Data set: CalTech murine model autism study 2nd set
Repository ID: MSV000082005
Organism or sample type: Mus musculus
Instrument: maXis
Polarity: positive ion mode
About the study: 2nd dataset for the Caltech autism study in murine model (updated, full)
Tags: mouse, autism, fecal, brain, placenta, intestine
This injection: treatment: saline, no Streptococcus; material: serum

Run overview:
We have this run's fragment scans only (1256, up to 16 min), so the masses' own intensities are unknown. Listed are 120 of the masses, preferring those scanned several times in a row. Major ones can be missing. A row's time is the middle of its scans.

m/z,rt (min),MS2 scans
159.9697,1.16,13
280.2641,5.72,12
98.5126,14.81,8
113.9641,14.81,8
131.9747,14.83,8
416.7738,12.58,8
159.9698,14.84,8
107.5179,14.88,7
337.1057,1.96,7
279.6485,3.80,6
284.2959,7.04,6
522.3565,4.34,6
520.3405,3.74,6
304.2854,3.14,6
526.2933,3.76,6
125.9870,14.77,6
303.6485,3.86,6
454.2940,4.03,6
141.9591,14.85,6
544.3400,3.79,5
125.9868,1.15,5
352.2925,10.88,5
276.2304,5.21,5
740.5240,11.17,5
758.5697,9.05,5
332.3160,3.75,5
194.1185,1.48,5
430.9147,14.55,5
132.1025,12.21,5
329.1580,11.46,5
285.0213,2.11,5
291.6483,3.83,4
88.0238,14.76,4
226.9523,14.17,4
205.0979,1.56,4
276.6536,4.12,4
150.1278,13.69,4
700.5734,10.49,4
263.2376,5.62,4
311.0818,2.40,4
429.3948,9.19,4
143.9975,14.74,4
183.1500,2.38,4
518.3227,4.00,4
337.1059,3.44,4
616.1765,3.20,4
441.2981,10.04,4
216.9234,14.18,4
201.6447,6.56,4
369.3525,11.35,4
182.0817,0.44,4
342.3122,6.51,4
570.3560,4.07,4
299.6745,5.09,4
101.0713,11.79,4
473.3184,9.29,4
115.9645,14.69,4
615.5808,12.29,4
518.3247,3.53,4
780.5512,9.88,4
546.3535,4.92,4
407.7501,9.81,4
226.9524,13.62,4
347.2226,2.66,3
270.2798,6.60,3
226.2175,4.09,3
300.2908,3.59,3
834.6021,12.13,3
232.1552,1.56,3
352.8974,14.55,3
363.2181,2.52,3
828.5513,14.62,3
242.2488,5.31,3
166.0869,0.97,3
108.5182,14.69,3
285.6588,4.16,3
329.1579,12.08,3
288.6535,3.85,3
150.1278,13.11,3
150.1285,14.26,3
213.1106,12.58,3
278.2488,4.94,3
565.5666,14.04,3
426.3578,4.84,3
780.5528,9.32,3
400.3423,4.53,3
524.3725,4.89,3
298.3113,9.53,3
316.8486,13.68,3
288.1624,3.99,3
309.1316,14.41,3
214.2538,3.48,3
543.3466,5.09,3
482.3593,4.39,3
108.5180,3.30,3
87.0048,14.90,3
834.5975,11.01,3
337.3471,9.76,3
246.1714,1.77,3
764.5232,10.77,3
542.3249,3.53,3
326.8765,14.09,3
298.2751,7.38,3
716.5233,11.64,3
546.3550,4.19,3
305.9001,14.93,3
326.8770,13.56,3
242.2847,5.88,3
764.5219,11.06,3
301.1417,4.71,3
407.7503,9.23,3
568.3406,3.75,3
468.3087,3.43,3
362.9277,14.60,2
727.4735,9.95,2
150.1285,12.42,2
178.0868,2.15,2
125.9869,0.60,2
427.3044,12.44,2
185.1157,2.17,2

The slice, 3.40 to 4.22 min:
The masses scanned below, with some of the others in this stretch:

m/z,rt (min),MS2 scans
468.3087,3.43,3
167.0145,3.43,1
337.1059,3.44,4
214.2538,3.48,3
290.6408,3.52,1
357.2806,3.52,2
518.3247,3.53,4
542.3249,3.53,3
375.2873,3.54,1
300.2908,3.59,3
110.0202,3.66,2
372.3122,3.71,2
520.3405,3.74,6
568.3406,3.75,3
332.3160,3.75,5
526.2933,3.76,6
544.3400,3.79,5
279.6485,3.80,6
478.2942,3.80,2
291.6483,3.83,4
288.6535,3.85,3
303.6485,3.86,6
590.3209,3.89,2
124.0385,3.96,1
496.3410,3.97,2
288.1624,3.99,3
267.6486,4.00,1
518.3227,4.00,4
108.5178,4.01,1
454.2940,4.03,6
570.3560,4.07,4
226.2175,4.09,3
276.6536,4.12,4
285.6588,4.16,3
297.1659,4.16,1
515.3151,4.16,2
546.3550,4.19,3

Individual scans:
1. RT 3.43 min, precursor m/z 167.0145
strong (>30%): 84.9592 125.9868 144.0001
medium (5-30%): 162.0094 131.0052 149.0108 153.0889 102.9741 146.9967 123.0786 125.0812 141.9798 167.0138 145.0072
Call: Probably not a sample metabolite as such: manganese adduct ion, MnC6H10NO+.

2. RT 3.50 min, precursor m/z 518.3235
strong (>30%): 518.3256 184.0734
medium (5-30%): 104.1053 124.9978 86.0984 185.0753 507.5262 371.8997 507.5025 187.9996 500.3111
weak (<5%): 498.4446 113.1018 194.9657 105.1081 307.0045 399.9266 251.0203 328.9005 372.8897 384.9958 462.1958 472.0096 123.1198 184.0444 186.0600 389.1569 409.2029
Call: C26H49NO7P+; most likely C26H48NO7P as [M+H]+. No structure assigned.
Assigned peaks:
  m/z 184.0734 C5H15NO4P+
  m/z 500.3111 C26H47NO6P+ (loss of H2O)
  m/z 518.3256 C26H49NO7P+ precursor

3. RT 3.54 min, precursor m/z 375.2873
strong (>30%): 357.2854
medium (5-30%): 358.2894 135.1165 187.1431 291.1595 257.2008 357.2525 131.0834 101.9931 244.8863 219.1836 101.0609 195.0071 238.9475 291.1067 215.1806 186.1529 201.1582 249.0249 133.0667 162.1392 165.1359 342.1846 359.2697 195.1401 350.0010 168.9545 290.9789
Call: Ion formula C24H39O3+; adduct and structure open. This scan alone may not settle the call. Some main peaks are unassigned, so the spectrum may be mixed.

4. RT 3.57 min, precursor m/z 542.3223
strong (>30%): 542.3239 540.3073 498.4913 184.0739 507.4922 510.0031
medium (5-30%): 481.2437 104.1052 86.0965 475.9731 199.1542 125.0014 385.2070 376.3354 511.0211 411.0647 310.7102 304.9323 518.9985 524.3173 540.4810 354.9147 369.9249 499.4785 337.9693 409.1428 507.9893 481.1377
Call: Ion formula C28H49NO7P+; adduct and structure open. This scan alone may not settle the call.

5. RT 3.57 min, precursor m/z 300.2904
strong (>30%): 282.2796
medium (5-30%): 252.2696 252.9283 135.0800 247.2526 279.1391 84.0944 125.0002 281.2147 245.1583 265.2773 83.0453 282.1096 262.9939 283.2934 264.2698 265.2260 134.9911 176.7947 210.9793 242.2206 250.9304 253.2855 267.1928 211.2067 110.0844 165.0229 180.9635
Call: Ion formula C18H38NO2+; adduct and structure open.
Assigned peaks:
  m/z 211.2067 C14H27O+ (loss of C4H11NO)
  m/z 252.2696 C17H34N+ (loss of CH4O2)
  m/z 264.2698 C18H34N+ (loss of 2 H2O)
  m/z 282.2796 C18H36NO+ (loss of H2O)

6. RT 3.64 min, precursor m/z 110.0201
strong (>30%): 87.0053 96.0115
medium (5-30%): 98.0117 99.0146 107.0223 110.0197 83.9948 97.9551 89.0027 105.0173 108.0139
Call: Reads as inorganic or metal-containing ion. This scan alone may not settle the call.

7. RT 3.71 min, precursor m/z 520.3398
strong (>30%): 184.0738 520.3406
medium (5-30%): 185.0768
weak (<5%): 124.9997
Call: Probably LPC 18:2, C26H50NO7P, as [M+H]+.
Assigned peaks:
  m/z 184.0738 C5H15NO4P+
  m/z 520.3406 C26H51NO7P+ precursor

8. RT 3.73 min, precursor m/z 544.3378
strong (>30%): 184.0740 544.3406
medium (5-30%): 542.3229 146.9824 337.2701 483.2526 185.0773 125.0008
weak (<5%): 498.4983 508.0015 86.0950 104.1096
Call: Lipid LPC 20:4 (C28H50NO7P, [M+H]+); chains and positions are not fixed.
Assigned peaks:
  m/z 125.0008 C2H6O4P+
  m/z 184.0740 C5H15NO4P+
  m/z 544.3406 C28H51NO7P+ precursor

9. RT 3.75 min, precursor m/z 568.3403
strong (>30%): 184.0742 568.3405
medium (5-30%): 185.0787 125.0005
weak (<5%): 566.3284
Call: Ion formula C30H51NO7P+; adduct and structure open. Class: Glycerophospholipids.
Assigned peaks:
  m/z 125.0005 C2H6O4P+
  m/z 184.0742 C5H15NO4P+
  m/z 568.3405 C30H51NO7P+ precursor

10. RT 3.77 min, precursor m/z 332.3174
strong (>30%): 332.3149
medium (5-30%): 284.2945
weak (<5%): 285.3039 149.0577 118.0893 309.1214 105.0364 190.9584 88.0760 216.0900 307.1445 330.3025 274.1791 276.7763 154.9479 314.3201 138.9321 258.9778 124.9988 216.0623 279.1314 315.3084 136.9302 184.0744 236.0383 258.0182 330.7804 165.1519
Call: Ion formula C19H42NO3+; adduct and structure open. This scan alone may not settle the call.
Assigned peaks:
  m/z 88.0760 C4H10NO+
  m/z 284.2945 C18H38NO+ (loss of CH4O2)
  m/z 332.3149 C19H42NO3+ precursor

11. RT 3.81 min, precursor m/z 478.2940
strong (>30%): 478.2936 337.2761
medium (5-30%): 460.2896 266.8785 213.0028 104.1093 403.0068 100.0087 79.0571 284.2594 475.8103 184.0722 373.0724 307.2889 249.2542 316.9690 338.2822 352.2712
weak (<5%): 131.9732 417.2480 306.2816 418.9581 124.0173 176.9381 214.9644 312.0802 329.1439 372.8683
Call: Tentative composition C23H45NO7P+.
Assigned peaks:
  m/z 184.0722 C5H15NO4P+
  m/z 284.2594 C17H34NO2+ (loss of C6H11O5P)
  m/z 306.2816 C20H36NO+ (loss of C3H9O6P)
  m/z 337.2761 C21H37O3+ (loss of C2H8NO4P)
  m/z 478.2936 C23H45NO7P+ precursor

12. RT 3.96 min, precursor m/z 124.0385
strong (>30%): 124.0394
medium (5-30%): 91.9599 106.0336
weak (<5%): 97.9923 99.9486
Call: Tentative composition C6H6NO2+. This scan alone may not settle the call.

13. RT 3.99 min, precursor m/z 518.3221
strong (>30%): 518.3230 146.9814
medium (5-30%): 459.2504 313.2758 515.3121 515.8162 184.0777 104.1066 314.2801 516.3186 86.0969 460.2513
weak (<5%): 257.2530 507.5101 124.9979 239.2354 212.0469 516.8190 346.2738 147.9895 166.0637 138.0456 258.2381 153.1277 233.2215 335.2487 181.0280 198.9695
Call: Probably LPC 16:0, C24H50NO7P, as [M+Na]+.
Assigned peaks:
  m/z 86.0969 C5H12N+
  m/z 104.1066 C5H14NO+
  m/z 146.9814 C2H5NaO4P+
  m/z 153.1277 C10H17O+
  m/z 313.2758 C19H37O3+
  m/z 459.2504 C21H41NaO7P+ (loss of C3H9N)

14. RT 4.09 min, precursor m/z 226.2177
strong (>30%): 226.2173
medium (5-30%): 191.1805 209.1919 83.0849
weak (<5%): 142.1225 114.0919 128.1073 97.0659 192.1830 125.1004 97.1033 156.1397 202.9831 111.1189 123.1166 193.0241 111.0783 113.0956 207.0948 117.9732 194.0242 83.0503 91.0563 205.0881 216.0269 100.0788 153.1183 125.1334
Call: A weak lead: FA 14:1 amide, C14H27NO, [M+H]+.
Assigned peaks:
  m/z 83.0503 C5H7O+ (loss of C9H21N)
  m/z 83.0849 C6H11+ (loss of C8H17NO)
  m/z 97.0659 C6H9O+ (loss of C8H19N)
  m/z 113.0956 C7H13O+ (loss of C7H15N)
  m/z 114.0919 C6H12NO+ (loss of C8H16)
  m/z 123.1166 C9H15+ (loss of C5H13NO)
  m/z 125.1334 C9H17+ (loss of C5H11NO)
  m/z 128.1073 C7H14NO+ (loss of C7H14)
  m/z 142.1225 C8H16NO+ (loss of C6H12)
  m/z 156.1397 C9H18NO+ (loss of C5H10)
  m/z 191.1805 C14H23+ (loss of H2O + NH3)
  m/z 209.1919 C14H25O+ (loss of NH3)
  m/z 226.2173 C14H28NO+ precursor

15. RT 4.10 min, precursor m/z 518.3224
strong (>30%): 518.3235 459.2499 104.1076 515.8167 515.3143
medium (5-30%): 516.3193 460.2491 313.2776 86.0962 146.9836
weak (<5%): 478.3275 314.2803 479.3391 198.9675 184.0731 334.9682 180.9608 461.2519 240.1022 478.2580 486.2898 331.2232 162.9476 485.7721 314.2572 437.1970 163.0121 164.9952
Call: Probably LPC 16:0, C24H50NO7P, as [M+Na]+.
Assigned peaks:
  m/z 86.0962 C5H12N+
  m/z 104.1076 C5H14NO+
  m/z 146.9836 C4H4O4P+
  m/z 313.2776 C22H35N+•
  m/z 459.2499 C21H41NaO7P+ (loss of C3H9N)
  m/z 518.3235 C24H50NNaO7P+ precursor

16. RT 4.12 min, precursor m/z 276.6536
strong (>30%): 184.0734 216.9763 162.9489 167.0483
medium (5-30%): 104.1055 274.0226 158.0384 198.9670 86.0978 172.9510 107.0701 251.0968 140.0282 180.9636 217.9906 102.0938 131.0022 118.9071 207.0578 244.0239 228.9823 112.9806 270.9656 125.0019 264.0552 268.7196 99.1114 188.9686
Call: Unknown.

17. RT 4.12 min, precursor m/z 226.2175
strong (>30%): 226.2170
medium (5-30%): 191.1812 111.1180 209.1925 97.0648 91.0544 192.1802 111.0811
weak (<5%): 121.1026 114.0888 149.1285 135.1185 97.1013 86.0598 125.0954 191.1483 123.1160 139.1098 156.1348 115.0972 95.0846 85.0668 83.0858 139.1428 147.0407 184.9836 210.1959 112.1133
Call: C14H28NO+; most likely C14H27NO as [M+H]+. No structure assigned.
Assigned peaks:
  m/z 83.0858 C6H11+ (loss of C8H17NO)
  m/z 86.0598 C4H8NO+ (loss of C10H20)
  m/z 91.0544 C7H7+
  m/z 95.0846 C7H11+ (loss of C7H17NO)
  m/z 97.0648 C6H9O+ (loss of C8H19N)
  m/z 97.1013 C7H13+ (loss of C7H15NO)
  m/z 111.0811 C7H11O+ (loss of C7H17N)
  m/z 111.1180 C8H15+ (loss of C6H13NO)
  m/z 112.1133 C7H14N+ (loss of C7H14O)
  m/z 121.1026 C9H13+
  m/z 123.1160 C9H15+ (loss of C5H13NO)
  m/z 125.0954 C8H13O+ (loss of C6H15N)
  m/z 191.1812 C14H23+ (loss of H2O + NH3)
  m/z 226.2170 C14H28NO+ precursor

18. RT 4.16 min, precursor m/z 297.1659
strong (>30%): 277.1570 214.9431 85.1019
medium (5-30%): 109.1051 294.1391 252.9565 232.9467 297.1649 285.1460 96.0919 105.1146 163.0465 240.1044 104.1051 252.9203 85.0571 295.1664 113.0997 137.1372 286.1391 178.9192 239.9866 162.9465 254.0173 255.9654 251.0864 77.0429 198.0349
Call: Not annotated.

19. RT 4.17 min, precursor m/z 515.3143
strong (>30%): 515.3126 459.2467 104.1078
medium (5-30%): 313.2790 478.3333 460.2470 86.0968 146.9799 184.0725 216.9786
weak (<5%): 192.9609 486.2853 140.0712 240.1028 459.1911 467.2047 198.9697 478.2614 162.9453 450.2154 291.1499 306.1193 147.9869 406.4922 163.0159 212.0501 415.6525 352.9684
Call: No confident match or formula.

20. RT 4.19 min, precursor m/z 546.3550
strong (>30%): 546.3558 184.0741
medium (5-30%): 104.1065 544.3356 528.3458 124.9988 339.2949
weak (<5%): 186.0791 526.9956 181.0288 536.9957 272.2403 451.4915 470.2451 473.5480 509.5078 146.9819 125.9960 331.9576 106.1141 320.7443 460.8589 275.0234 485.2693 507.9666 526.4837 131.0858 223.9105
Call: C28H53NO7P+; most likely C28H52NO7P as [M+H]+. No structure assigned. Class: Glycerophospholipids. This scan alone may not settle the call.
Assigned peaks:
  m/z 104.1065 C5H14NO+
  m/z 125.9960 CH5NO4P+
  m/z 184.0741 C5H15NO4P+
  m/z 528.3458 C28H51NO6P+ (loss of H2O)
  m/z 546.3558 C28H53NO7P+ precursor

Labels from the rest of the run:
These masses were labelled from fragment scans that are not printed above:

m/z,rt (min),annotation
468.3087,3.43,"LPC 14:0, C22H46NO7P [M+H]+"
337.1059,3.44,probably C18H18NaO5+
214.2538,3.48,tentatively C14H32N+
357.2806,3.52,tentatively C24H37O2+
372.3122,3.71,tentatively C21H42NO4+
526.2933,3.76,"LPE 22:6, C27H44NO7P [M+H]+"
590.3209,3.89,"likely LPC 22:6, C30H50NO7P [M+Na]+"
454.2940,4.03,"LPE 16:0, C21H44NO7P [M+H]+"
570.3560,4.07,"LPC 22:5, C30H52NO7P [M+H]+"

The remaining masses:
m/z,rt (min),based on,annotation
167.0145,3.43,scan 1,probably a manganese adduct ion
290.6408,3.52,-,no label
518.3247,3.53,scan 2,probably C26H48NO7P [M+H]+
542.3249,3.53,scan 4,probably C28H49NO7P+
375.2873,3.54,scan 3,probably C24H39O3+ (the spectrum may be mixed)
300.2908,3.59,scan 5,C18H38NO2+
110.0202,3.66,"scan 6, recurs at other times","probably an inorganic or metal-containing ion (perhaps background, or a peak's tail)"
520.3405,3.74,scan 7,"likely LPC 18:2, C26H50NO7P [M+H]+"
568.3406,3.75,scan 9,C30H51NO7P+
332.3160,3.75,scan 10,probably C19H42NO3+
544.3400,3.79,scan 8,"LPC 20:4, C28H50NO7P [M+H]+"
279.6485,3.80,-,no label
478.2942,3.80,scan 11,tentatively C23H45NO7P+
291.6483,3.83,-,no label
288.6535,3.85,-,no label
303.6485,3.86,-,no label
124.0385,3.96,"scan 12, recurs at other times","tentatively C6H6NO2+ (perhaps background, or a peak's tail)"
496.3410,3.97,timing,probably [M+H]+ of the molecule that gives 518.3227 (likely LPC 16:0)
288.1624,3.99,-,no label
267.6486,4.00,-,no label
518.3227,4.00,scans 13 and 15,"likely LPC 16:0, C24H50NO7P [M+Na]+"
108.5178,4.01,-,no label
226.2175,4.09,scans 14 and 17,"tentatively FA 14:1 amide, C14H27NO [M+H]+"
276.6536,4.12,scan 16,no label
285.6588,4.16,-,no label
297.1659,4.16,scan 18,no label
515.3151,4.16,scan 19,no label
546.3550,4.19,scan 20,probably C28H52NO7P [M+H]+

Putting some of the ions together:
- At 4.00 min, 2 masses probably come from one molecule, likely LPC 16:0 (C24H50NO7P): 518.3227 [M+Na]+ and 496.3410 [M+H]+.